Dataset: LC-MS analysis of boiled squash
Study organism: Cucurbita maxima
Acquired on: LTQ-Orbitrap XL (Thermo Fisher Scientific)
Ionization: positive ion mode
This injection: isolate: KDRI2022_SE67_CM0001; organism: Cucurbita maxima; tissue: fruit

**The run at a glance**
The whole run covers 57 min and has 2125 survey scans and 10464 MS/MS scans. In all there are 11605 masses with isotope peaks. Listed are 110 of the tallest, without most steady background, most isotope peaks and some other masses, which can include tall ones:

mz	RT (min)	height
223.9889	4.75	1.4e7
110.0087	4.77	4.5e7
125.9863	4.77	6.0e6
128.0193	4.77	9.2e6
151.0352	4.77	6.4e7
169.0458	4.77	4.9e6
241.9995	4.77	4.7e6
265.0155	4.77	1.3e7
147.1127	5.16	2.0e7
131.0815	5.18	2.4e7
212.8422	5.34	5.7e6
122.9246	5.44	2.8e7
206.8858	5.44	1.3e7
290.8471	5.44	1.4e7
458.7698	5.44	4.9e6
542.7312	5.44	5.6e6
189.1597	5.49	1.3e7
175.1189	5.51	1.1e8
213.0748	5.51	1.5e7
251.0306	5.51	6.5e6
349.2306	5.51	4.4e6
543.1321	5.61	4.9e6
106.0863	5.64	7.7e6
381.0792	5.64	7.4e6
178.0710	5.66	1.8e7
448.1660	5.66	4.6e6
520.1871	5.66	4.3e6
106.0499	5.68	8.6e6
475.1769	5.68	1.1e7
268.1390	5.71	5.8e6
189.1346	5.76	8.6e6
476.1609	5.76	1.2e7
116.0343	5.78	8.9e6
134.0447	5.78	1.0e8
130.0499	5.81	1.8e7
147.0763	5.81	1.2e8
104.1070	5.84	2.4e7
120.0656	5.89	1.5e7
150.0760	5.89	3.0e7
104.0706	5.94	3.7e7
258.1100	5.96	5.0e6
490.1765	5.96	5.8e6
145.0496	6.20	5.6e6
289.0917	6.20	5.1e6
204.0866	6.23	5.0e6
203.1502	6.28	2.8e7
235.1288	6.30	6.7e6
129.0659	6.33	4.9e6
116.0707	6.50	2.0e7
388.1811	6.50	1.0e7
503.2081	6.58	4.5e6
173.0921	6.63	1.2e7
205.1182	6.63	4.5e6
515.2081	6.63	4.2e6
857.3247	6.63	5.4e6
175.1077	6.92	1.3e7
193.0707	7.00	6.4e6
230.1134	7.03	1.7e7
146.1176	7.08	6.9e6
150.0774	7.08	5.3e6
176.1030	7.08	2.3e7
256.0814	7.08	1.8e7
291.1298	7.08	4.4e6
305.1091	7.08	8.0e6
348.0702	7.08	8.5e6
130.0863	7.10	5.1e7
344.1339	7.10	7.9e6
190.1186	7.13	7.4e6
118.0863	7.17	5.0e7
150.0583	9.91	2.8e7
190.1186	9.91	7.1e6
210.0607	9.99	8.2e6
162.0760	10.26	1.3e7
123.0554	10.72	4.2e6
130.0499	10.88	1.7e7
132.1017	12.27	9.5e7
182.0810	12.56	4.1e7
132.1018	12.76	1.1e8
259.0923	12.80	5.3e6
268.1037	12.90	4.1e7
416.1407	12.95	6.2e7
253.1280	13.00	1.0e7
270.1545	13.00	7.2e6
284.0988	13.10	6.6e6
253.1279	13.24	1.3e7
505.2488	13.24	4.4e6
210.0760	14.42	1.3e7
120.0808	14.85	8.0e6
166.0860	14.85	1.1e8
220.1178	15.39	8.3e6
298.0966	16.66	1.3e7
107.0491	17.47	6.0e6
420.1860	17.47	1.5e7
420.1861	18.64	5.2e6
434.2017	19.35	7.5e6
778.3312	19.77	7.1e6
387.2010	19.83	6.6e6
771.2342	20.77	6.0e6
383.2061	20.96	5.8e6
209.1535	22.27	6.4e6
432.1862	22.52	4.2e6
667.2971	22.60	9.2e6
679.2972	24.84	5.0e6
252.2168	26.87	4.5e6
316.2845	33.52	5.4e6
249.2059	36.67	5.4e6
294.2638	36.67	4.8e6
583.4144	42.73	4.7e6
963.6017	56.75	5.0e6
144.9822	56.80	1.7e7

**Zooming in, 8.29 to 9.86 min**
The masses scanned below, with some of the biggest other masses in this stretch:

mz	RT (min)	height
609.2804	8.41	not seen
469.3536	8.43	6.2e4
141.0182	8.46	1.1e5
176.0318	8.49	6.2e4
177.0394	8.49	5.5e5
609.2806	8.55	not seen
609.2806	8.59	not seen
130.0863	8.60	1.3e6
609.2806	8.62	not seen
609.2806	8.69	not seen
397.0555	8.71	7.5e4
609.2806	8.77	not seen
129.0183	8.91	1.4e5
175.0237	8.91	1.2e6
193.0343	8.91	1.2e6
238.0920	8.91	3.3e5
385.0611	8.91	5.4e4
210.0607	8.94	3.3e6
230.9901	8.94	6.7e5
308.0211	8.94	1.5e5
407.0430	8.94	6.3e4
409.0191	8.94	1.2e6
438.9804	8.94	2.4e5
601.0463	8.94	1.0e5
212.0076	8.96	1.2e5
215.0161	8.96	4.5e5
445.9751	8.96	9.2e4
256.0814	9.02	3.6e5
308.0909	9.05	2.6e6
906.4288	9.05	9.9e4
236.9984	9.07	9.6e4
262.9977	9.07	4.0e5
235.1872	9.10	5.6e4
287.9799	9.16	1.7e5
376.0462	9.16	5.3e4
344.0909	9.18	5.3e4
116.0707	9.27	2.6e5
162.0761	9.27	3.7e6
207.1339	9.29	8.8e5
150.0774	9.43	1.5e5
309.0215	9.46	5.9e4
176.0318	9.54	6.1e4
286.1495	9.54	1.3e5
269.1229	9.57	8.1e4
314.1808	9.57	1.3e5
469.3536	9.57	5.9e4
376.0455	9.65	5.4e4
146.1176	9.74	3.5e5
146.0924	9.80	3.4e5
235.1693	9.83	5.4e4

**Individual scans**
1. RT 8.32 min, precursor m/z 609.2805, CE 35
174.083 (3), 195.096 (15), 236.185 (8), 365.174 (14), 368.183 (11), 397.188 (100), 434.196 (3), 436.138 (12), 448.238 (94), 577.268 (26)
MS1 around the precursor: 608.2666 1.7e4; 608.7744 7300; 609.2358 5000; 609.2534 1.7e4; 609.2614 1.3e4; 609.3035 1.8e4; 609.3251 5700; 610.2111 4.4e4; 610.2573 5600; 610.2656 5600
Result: [M+H]+ of C33H40N2O9; a weak lead is Reserpine, COC(=O)C1C2CC3c4[nH]c5cc(OC)ccc5c4CCN3CC2CC(OC(=O)c2cc(OC)c(OC)c(OC)c2)C1OC or something close to it. Likely class: Corynanthean-type alkaloids. This scan alone may not settle the call.
Assigned peaks:
- 195.096 C6H15N2O5+
- 236.185 C11H26NO4+
- 436.138 C24H22NO7+
Possible structures for C33H40N2O9 [M+H]+ (probability):
- Reserpine, COC(=O)C1C2CC3c4[nH]c5cc(OC)ccc5c4CCN3CC2CC(OC(=O)c2cc(OC)c(OC)c(OC)c2)C1OC 0.36
- Methoserpidine, COC(=O)C1C2CC3c4[nH]c5ccc(OC)cc5c4CCN3CC2CC(OC(=O)c2cc(OC)c(OC)c(OC)c2)C1OC 0.12
- not listed 0.52

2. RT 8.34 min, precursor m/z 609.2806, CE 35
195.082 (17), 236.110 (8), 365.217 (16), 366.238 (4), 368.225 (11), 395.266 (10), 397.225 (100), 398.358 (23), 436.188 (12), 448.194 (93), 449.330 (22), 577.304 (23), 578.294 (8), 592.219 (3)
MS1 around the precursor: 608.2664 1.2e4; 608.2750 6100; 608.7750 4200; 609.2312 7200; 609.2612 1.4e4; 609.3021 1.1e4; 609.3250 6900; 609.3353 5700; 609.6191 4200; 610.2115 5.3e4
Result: Likely Reserpine, COC(=O)C1C2CC3c4[nH]c5cc(OC)ccc5c4CCN3CC2CC(OC(=O)c2cc(OC)c(OC)c(OC)c2)C1OC (C33H40N2O9, [M+H]+). This scan alone may not settle the call.
Assigned peaks:
- 365.217 C17H33O8+
Possible structures for C33H40N2O9 [M+H]+ (probability):
- Reserpine, COC(=O)C1C2CC3c4[nH]c5cc(OC)ccc5c4CCN3CC2CC(OC(=O)c2cc(OC)c(OC)c(OC)c2)C1OC 0.77
- Methoserpidine, COC(=O)C1C2CC3c4[nH]c5ccc(OC)cc5c4CCN3CC2CC(OC(=O)c2cc(OC)c(OC)c(OC)c2)C1OC 0.05
- not listed 0.18

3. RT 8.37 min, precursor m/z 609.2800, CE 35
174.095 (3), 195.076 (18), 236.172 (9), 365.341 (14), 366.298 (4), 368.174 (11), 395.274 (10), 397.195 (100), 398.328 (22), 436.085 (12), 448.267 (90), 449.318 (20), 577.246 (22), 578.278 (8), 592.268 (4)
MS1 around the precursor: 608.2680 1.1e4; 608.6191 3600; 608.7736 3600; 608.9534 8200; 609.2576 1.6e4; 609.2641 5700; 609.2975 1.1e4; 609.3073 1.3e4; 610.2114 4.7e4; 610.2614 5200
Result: Tentative composition C33H41N2O9+. This scan alone may not settle the call.

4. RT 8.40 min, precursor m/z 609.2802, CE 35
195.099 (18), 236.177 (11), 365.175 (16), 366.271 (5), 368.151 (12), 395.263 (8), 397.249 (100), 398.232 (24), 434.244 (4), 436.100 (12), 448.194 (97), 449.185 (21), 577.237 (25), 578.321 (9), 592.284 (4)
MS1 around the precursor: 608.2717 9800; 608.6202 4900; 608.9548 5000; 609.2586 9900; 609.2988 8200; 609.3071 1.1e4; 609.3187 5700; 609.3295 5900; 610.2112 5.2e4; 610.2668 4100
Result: [M+H]+ of C33H40N2O9; probably Reserpine, COC(=O)C1C2CC3c4[nH]c5cc(OC)ccc5c4CCN3CC2CC(OC(=O)c2cc(OC)c(OC)c(OC)c2)C1OC or a near isomer. This scan alone may not settle the call.
Assigned peaks:
- 195.099 C6H15N2O5+
- 365.175 C23H25O4+
- 368.151 C21H22NO5+
- 398.232 C24H32NO4+
- 436.100 C23H18NO8+
Possible structures for C33H40N2O9 [M+H]+ (probability):
- Reserpine, COC(=O)C1C2CC3c4[nH]c5cc(OC)ccc5c4CCN3CC2CC(OC(=O)c2cc(OC)c(OC)c(OC)c2)C1OC 0.13
- Methoserpidine, COC(=O)C1C2CC3c4[nH]c5ccc(OC)cc5c4CCN3CC2CC(OC(=O)c2cc(OC)c(OC)c(OC)c2)C1OC 0.07
- not listed 0.80

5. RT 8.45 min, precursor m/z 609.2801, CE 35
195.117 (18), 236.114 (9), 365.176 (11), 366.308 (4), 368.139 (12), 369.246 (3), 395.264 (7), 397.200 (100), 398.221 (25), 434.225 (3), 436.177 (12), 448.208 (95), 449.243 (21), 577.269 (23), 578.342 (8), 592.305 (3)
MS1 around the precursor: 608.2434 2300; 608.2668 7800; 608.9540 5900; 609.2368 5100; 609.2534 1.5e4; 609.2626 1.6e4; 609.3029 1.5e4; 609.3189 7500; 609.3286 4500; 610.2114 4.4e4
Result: Likely Reserpine, COC(=O)C1C2CC3c4[nH]c5cc(OC)ccc5c4CCN3CC2CC(OC(=O)c2cc(OC)c(OC)c(OC)c2)C1OC (C33H40N2O9, [M+H]+). This scan alone may not settle the call.
Assigned peaks:
- 195.117 C15H15+
- 236.114 C9H18NO6+
- 365.176 C23H25O4+
- 436.177 C25H26NO6+
Possible structures for C33H40N2O9 [M+H]+ (probability):
- Reserpine, COC(=O)C1C2CC3c4[nH]c5cc(OC)ccc5c4CCN3CC2CC(OC(=O)c2cc(OC)c(OC)c(OC)c2)C1OC 0.73
- Methoserpidine, COC(=O)C1C2CC3c4[nH]c5ccc(OC)cc5c4CCN3CC2CC(OC(=O)c2cc(OC)c(OC)c(OC)c2)C1OC 0.06
- COC(=O)C1C(OC)C(OC(=O)c2cc(OC)c(OC)c(OC)c2)CC2CCN3CCc4c([nH]c5cc(OC)ccc45)C3C21 0.04
- not listed 0.17

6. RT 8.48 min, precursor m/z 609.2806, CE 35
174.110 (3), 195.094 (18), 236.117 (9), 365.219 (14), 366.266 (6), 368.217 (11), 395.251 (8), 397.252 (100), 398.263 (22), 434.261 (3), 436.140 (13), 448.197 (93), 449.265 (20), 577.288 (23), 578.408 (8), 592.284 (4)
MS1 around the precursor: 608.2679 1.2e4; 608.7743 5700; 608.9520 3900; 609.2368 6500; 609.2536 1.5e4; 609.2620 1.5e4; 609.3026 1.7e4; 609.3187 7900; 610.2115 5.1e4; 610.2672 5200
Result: [M+H]+ of C33H40N2O9; best candidate, uncertain: Reserpine, COC(=O)C1C2CC3c4[nH]c5cc(OC)ccc5c4CCN3CC2CC(OC(=O)c2cc(OC)c(OC)c(OC)c2)C1OC. This scan alone may not settle the call.
Assigned peaks:
- 436.140 C24H22NO7+
- 448.197 C23H30NO8+
Possible structures for C33H40N2O9 [M+H]+ (probability):
- Reserpine, COC(=O)C1C2CC3c4[nH]c5cc(OC)ccc5c4CCN3CC2CC(OC(=O)c2cc(OC)c(OC)c(OC)c2)C1OC 0.51
- Methoserpidine, COC(=O)C1C2CC3c4[nH]c5ccc(OC)cc5c4CCN3CC2CC(OC(=O)c2cc(OC)c(OC)c(OC)c2)C1OC 0.26
- not listed 0.23

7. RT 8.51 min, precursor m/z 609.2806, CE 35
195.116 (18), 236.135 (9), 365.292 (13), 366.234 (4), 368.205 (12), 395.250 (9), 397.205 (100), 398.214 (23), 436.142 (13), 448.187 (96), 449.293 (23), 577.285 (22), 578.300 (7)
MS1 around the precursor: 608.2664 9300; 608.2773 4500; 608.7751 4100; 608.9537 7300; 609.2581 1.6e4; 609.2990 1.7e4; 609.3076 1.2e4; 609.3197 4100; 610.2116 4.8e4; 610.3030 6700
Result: [M+H]+ of C33H40N2O9; best candidate, uncertain: Reserpine, COC(=O)C1C2CC3c4[nH]c5cc(OC)ccc5c4CCN3CC2CC(OC(=O)c2cc(OC)c(OC)c(OC)c2)C1OC.
Assigned peaks:
- 195.116 C15H15+
- 368.205 C19H30NO6+
- 436.142 C24H22NO7+
Possible structures for C33H40N2O9 [M+H]+ (probability):
- Reserpine, COC(=O)C1C2CC3c4[nH]c5cc(OC)ccc5c4CCN3CC2CC(OC(=O)c2cc(OC)c(OC)c(OC)c2)C1OC 0.56
- not listed 0.44

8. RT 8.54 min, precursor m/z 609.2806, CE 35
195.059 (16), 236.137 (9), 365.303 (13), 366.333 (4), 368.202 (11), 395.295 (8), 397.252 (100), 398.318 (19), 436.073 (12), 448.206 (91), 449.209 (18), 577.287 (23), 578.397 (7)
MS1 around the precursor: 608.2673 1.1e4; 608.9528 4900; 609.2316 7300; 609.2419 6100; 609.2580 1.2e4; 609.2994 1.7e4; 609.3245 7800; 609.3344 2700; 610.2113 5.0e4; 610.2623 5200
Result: [M+H]+ of C33H40N2O9; best candidate, uncertain: Reserpine, COC(=O)C1C2CC3c4[nH]c5cc(OC)ccc5c4CCN3CC2CC(OC(=O)c2cc(OC)c(OC)c(OC)c2)C1OC. This scan alone may not settle the call.
Assigned peaks:
- 195.059 C5H11N2O6+
- 368.202 C26H26NO+
Possible structures for C33H40N2O9 [M+H]+ (probability):
- Reserpine, COC(=O)C1C2CC3c4[nH]c5cc(OC)ccc5c4CCN3CC2CC(OC(=O)c2cc(OC)c(OC)c(OC)c2)C1OC 0.51
- Methoserpidine, COC(=O)C1C2CC3c4[nH]c5ccc(OC)cc5c4CCN3CC2CC(OC(=O)c2cc(OC)c(OC)c(OC)c2)C1OC 0.26
- not listed 0.23

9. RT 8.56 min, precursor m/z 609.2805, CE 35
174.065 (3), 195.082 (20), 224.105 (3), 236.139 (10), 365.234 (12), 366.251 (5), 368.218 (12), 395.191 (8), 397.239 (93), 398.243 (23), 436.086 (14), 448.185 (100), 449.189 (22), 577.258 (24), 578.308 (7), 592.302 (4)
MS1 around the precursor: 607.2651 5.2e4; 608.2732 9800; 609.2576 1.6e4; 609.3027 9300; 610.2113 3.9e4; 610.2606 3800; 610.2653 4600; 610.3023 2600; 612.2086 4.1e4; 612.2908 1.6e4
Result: [M+H]+ of C33H40N2O9; best candidate, uncertain: Reserpine, COC(=O)C1C2CC3c4[nH]c5cc(OC)ccc5c4CCN3CC2CC(OC(=O)c2cc(OC)c(OC)c(OC)c2)C1OC. This scan alone may not settle the call.
Assigned peaks:
- 365.234 C21H33O5+
- 397.239 C25H33O4+
- 577.258 C32H37N2O8+ (CH4O lost)
Possible structures for C33H40N2O9 [M+H]+ (probability):
- Reserpine, COC(=O)C1C2CC3c4[nH]c5cc(OC)ccc5c4CCN3CC2CC(OC(=O)c2cc(OC)c(OC)c(OC)c2)C1OC 0.55
- Methoserpidine, COC(=O)C1C2CC3c4[nH]c5ccc(OC)cc5c4CCN3CC2CC(OC(=O)c2cc(OC)c(OC)c(OC)c2)C1OC 0.08
- not listed 0.37

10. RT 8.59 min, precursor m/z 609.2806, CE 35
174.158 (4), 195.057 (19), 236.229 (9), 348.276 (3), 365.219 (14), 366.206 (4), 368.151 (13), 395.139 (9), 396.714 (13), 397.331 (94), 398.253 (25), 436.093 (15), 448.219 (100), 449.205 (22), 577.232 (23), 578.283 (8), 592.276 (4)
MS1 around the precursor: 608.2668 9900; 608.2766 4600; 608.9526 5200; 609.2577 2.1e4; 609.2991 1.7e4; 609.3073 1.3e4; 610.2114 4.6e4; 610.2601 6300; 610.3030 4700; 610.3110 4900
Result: Ion C33H41N2O9+, likely [M+H]+ of C33H40N2O9; structure open. This scan alone may not settle the call.
Assigned peaks:
- 195.057 C12H7N2O+
- 366.206 C23H28NO3+
- 368.151 C21H22NO5+
- 449.205 C26H29N2O5+
Possible structures for C33H40N2O9 [M+H]+ (probability):
- Reserpine, COC(=O)C1C2CC3c4[nH]c5cc(OC)ccc5c4CCN3CC2CC(OC(=O)c2cc(OC)c(OC)c(OC)c2)C1OC 0.23
- Methoserpidine, COC(=O)C1C2CC3c4[nH]c5ccc(OC)cc5c4CCN3CC2CC(OC(=O)c2cc(OC)c(OC)c(OC)c2)C1OC 0.18
- COC(=O)C1=C(OC)C(OC(=O)c2cc(OC)c(OC)c(OC)c2)CC2CN3CCC4c5ccc(OC)cc5NC4C3CC12 0.05
- not listed 0.54

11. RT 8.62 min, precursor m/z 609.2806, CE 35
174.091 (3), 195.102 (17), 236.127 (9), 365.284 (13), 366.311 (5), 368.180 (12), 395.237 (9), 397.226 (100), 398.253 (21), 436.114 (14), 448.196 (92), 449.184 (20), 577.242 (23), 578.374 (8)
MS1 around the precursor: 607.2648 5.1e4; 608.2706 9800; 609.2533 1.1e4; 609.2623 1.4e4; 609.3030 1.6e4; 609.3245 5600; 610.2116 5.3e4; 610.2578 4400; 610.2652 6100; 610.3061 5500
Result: [M+H]+ of C33H40N2O9; best candidate, uncertain: Reserpine, COC(=O)C1C2CC3c4[nH]c5cc(OC)ccc5c4CCN3CC2CC(OC(=O)c2cc(OC)c(OC)c(OC)c2)C1OC.
Assigned peaks:
- 195.102 C11H15O3+
- 236.127 C13H18NO3+
- 365.284 C26H37O+
- 448.196 C23H30NO8+
Possible structures for C33H40N2O9 [M+H]+ (probability):
- Reserpine, COC(=O)C1C2CC3c4[nH]c5cc(OC)ccc5c4CCN3CC2CC(OC(=O)c2cc(OC)c(OC)c(OC)c2)C1OC 0.56
- Methoserpidine, COC(=O)C1C2CC3c4[nH]c5ccc(OC)cc5c4CCN3CC2CC(OC(=O)c2cc(OC)c(OC)c(OC)c2)C1OC 0.27
- COc1ccc2c3c([nH]c2c1)C1CC2C(CC(OC(=O)c4cc(OC)c(OC)c(OC)c4)C(OC)C2OC(C)=O)CN1CC3 0.06
- not listed 0.11

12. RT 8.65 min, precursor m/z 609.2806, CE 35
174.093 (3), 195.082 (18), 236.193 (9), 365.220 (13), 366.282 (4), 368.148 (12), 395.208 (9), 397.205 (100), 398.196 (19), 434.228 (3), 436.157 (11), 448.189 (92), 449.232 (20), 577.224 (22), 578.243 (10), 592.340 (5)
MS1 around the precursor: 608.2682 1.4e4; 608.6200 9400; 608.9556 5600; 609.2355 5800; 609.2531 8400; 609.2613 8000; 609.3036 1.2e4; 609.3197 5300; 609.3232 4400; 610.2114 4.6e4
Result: [M+H]+ of C33H40N2O9; best candidate, uncertain: Reserpine, COC(=O)C1C2CC3c4[nH]c5cc(OC)ccc5c4CCN3CC2CC(OC(=O)c2cc(OC)c(OC)c(OC)c2)C1OC.
Assigned peaks:
- 195.082 C14H11O+
- 368.148 C21H22NO5+
- 395.208 C21H31O7+
- 398.196 C23H28NO5+
- 436.157 C21H26NO9+
- 448.189 C30H26NO3+
- 578.243 C32H36NO9+ (CH5N lost)
Possible structures for C33H40N2O9 [M+H]+ (probability):
- Reserpine, COC(=O)C1C2CC3c4[nH]c5cc(OC)ccc5c4CCN3CC2CC(OC(=O)c2cc(OC)c(OC)c(OC)c2)C1OC 0.56
- Methoserpidine, COC(=O)C1C2CC3c4[nH]c5ccc(OC)cc5c4CCN3CC2CC(OC(=O)c2cc(OC)c(OC)c(OC)c2)C1OC 0.21
- not listed 0.23

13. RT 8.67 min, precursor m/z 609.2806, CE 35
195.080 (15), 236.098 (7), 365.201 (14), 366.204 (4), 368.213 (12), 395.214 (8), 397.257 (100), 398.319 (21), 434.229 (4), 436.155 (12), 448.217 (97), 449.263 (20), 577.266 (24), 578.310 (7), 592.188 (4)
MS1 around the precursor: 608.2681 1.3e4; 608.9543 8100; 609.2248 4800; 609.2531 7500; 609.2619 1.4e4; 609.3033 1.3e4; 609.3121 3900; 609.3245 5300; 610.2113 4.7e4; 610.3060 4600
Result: Tentative composition C33H41N2O9+. This scan alone may not settle the call.

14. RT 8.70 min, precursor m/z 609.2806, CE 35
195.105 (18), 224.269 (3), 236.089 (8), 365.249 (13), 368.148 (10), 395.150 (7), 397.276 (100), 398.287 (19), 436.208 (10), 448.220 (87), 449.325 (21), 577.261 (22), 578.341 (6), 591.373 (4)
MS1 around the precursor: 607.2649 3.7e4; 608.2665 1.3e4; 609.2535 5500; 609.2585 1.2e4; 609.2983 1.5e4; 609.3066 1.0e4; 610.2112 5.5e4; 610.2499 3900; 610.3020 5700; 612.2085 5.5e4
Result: [M+H]+ of C33H40N2O9; best candidate, uncertain: Reserpine, COC(=O)C1C2CC3c4[nH]c5cc(OC)ccc5c4CCN3CC2CC(OC(=O)c2cc(OC)c(OC)c(OC)c2)C1OC. This scan alone may not settle the call.
Assigned peaks:
- 365.249 C25H33O2+
- 368.148 C21H22NO5+
- 395.150 C23H23O6+
- 398.287 C29H36N+
Possible structures for C33H40N2O9 [M+H]+ (probability):
- Reserpine, COC(=O)C1C2CC3c4[nH]c5cc(OC)ccc5c4CCN3CC2CC(OC(=O)c2cc(OC)c(OC)c(OC)c2)C1OC 0.58
- Methoserpidine, COC(=O)C1C2CC3c4[nH]c5ccc(OC)cc5c4CCN3CC2CC(OC(=O)c2cc(OC)c(OC)c(OC)c2)C1OC 0.12
- not listed 0.30

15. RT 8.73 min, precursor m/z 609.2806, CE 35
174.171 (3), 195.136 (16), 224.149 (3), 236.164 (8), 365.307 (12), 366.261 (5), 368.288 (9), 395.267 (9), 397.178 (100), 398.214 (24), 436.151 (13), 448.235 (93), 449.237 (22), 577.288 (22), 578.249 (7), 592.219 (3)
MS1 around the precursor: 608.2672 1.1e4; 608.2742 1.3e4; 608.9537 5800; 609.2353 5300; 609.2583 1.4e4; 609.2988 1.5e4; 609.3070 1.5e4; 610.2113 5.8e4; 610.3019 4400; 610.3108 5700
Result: [M+H]+ of C33H40N2O9; best candidate, uncertain: Reserpine, COC(=O)C1C2CC3c4[nH]c5cc(OC)ccc5c4CCN3CC2CC(OC(=O)c2cc(OC)c(OC)c(OC)c2)C1OC. This scan alone may not settle the call.
Assigned peaks:
- 195.136 C7H19N2O4+
- 236.164 C14H22NO2+
- 395.267 C25H35N2O2+
- 448.235 C24H34NO7+
Possible structures for C33H40N2O9 [M+H]+ (probability):
- Reserpine, COC(=O)C1C2CC3c4[nH]c5cc(OC)ccc5c4CCN3CC2CC(OC(=O)c2cc(OC)c(OC)c(OC)c2)C1OC 0.51
- Methoserpidine, COC(=O)C1C2CC3c4[nH]c5ccc(OC)cc5c4CCN3CC2CC(OC(=O)c2cc(OC)c(OC)c(OC)c2)C1OC 0.19
- COc1ccc2c3c([nH]c2c1)C1CC2C(CC(OC(=O)c4cc(OC)c(OC)c(OC)c4)C(OC)C2OC(C)=O)CN1CC3 0.03
- not listed 0.27

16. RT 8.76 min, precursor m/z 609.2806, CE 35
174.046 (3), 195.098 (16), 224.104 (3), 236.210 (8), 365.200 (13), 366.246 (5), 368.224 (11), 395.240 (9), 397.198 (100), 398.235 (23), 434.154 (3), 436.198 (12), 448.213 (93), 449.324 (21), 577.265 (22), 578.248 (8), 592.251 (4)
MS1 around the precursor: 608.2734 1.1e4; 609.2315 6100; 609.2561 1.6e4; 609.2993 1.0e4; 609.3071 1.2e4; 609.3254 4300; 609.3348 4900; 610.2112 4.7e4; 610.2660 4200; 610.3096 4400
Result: [M+H]+ of C33H40N2O9; best candidate, uncertain: Reserpine, COC(=O)C1C2CC3c4[nH]c5cc(OC)ccc5c4CCN3CC2CC(OC(=O)c2cc(OC)c(OC)c(OC)c2)C1OC. This scan alone may not settle the call.
Assigned peaks:
- 195.098 C6H15N2O5+
- 365.200 C26H25N2+
- 368.224 C23H30NO3+
- 436.198 C22H30NO8+
- 448.213 C27H30NO5+
Possible structures for C33H40N2O9 [M+H]+ (probability):
- Reserpine, COC(=O)C1C2CC3c4[nH]c5cc(OC)ccc5c4CCN3CC2CC(OC(=O)c2cc(OC)c(OC)c(OC)c2)C1OC 0.58
- Methoserpidine, COC(=O)C1C2CC3c4[nH]c5ccc(OC)cc5c4CCN3CC2CC(OC(=O)c2cc(OC)c(OC)c(OC)c2)C1OC 0.12
- not listed 0.30

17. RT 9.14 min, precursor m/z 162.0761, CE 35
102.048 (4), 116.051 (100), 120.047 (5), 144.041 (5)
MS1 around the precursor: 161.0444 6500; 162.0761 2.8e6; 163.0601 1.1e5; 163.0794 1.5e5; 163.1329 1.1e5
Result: Tentative composition C6H12NO4+. This scan alone may not settle the call. Much of the strong signal is not assigned to this ion.

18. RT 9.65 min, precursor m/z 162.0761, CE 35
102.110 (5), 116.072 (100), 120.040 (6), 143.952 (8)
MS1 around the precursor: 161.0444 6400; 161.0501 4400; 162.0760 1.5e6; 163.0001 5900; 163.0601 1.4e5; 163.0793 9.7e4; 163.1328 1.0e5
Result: Ion formula C6H12NO4+; adduct and structure open.
Assigned peaks:
- 116.072 C5H10NO2+ (CH2O2 lost)
Possible structures for C6H11NO4 [M+H]+ (probability):
- CC(CC(N)C(=O)O)C(=O)O 0.25
- not listed 0.75

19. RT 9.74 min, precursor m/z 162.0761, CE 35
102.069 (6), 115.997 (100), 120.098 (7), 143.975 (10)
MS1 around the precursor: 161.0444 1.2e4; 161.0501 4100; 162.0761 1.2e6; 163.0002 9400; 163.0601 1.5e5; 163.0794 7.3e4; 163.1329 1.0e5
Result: Tentative composition C6H12NO4+. Much of the strong signal is not assigned to this ion.

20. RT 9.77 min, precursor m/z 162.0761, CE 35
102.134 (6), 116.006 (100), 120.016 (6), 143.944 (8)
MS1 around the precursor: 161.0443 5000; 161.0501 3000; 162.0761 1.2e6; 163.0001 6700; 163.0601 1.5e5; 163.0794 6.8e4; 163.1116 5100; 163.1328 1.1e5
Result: Tentative composition C6H12NO4+. Much of the strong signal is not assigned to this ion.

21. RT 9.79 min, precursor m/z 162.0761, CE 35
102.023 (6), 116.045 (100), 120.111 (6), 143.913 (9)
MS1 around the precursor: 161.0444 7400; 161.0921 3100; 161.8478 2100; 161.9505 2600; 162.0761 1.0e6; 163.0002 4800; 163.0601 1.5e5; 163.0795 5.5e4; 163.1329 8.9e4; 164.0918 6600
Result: Tentative composition C6H12NO4+. Much of the strong signal is not assigned to this ion.

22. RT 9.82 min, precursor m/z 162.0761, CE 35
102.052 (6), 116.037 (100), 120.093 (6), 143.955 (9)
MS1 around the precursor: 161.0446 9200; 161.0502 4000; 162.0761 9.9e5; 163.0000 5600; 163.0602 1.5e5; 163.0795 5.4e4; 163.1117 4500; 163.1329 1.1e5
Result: Tentative composition C6H12NO4+. This scan alone may not settle the call. Much of the strong signal is not assigned to this ion.

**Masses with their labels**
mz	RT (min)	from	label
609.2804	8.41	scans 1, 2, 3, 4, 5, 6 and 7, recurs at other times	likely Reserpine, C33H40N2O9 [M+H]+, often an added standard (not in the survey scan, so doubtful) (perhaps background, or a peak's tail)
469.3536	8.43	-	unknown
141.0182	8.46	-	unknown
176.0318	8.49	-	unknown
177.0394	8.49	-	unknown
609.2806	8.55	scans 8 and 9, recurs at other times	tentatively Reserpine, C33H40N2O9 [M+H]+, often an added standard (not in the survey scan, so doubtful) (perhaps background, or a peak's tail)
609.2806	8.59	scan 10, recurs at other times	probably C33H40N2O9 [M+H]+ (not in the survey scan, so doubtful) (perhaps background, or a peak's tail)
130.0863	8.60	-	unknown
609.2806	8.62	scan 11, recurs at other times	tentatively Reserpine, C33H40N2O9 [M+H]+, often an added standard (not in the survey scan, so doubtful) (perhaps background, or a peak's tail)
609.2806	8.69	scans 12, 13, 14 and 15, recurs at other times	tentatively Reserpine, C33H40N2O9 [M+H]+, often an added standard (not in the survey scan, so doubtful) (perhaps background, or a peak's tail)
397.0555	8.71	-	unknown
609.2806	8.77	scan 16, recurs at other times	tentatively Reserpine, C33H40N2O9 [M+H]+, often an added standard (not in the survey scan, so doubtful) (perhaps background, or a peak's tail)
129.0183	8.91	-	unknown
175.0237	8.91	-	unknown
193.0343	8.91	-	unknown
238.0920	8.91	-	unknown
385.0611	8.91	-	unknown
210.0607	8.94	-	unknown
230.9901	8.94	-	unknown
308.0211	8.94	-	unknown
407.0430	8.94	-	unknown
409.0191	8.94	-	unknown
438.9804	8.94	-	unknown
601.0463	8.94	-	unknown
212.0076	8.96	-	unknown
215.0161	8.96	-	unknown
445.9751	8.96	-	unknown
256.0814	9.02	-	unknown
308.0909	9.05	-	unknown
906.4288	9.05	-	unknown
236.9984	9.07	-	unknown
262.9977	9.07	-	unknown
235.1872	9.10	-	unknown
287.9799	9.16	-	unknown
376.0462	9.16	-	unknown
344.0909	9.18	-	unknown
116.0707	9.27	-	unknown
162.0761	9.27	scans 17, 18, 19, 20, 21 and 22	tentatively C6H12NO4+ (the spectrum may be mixed)
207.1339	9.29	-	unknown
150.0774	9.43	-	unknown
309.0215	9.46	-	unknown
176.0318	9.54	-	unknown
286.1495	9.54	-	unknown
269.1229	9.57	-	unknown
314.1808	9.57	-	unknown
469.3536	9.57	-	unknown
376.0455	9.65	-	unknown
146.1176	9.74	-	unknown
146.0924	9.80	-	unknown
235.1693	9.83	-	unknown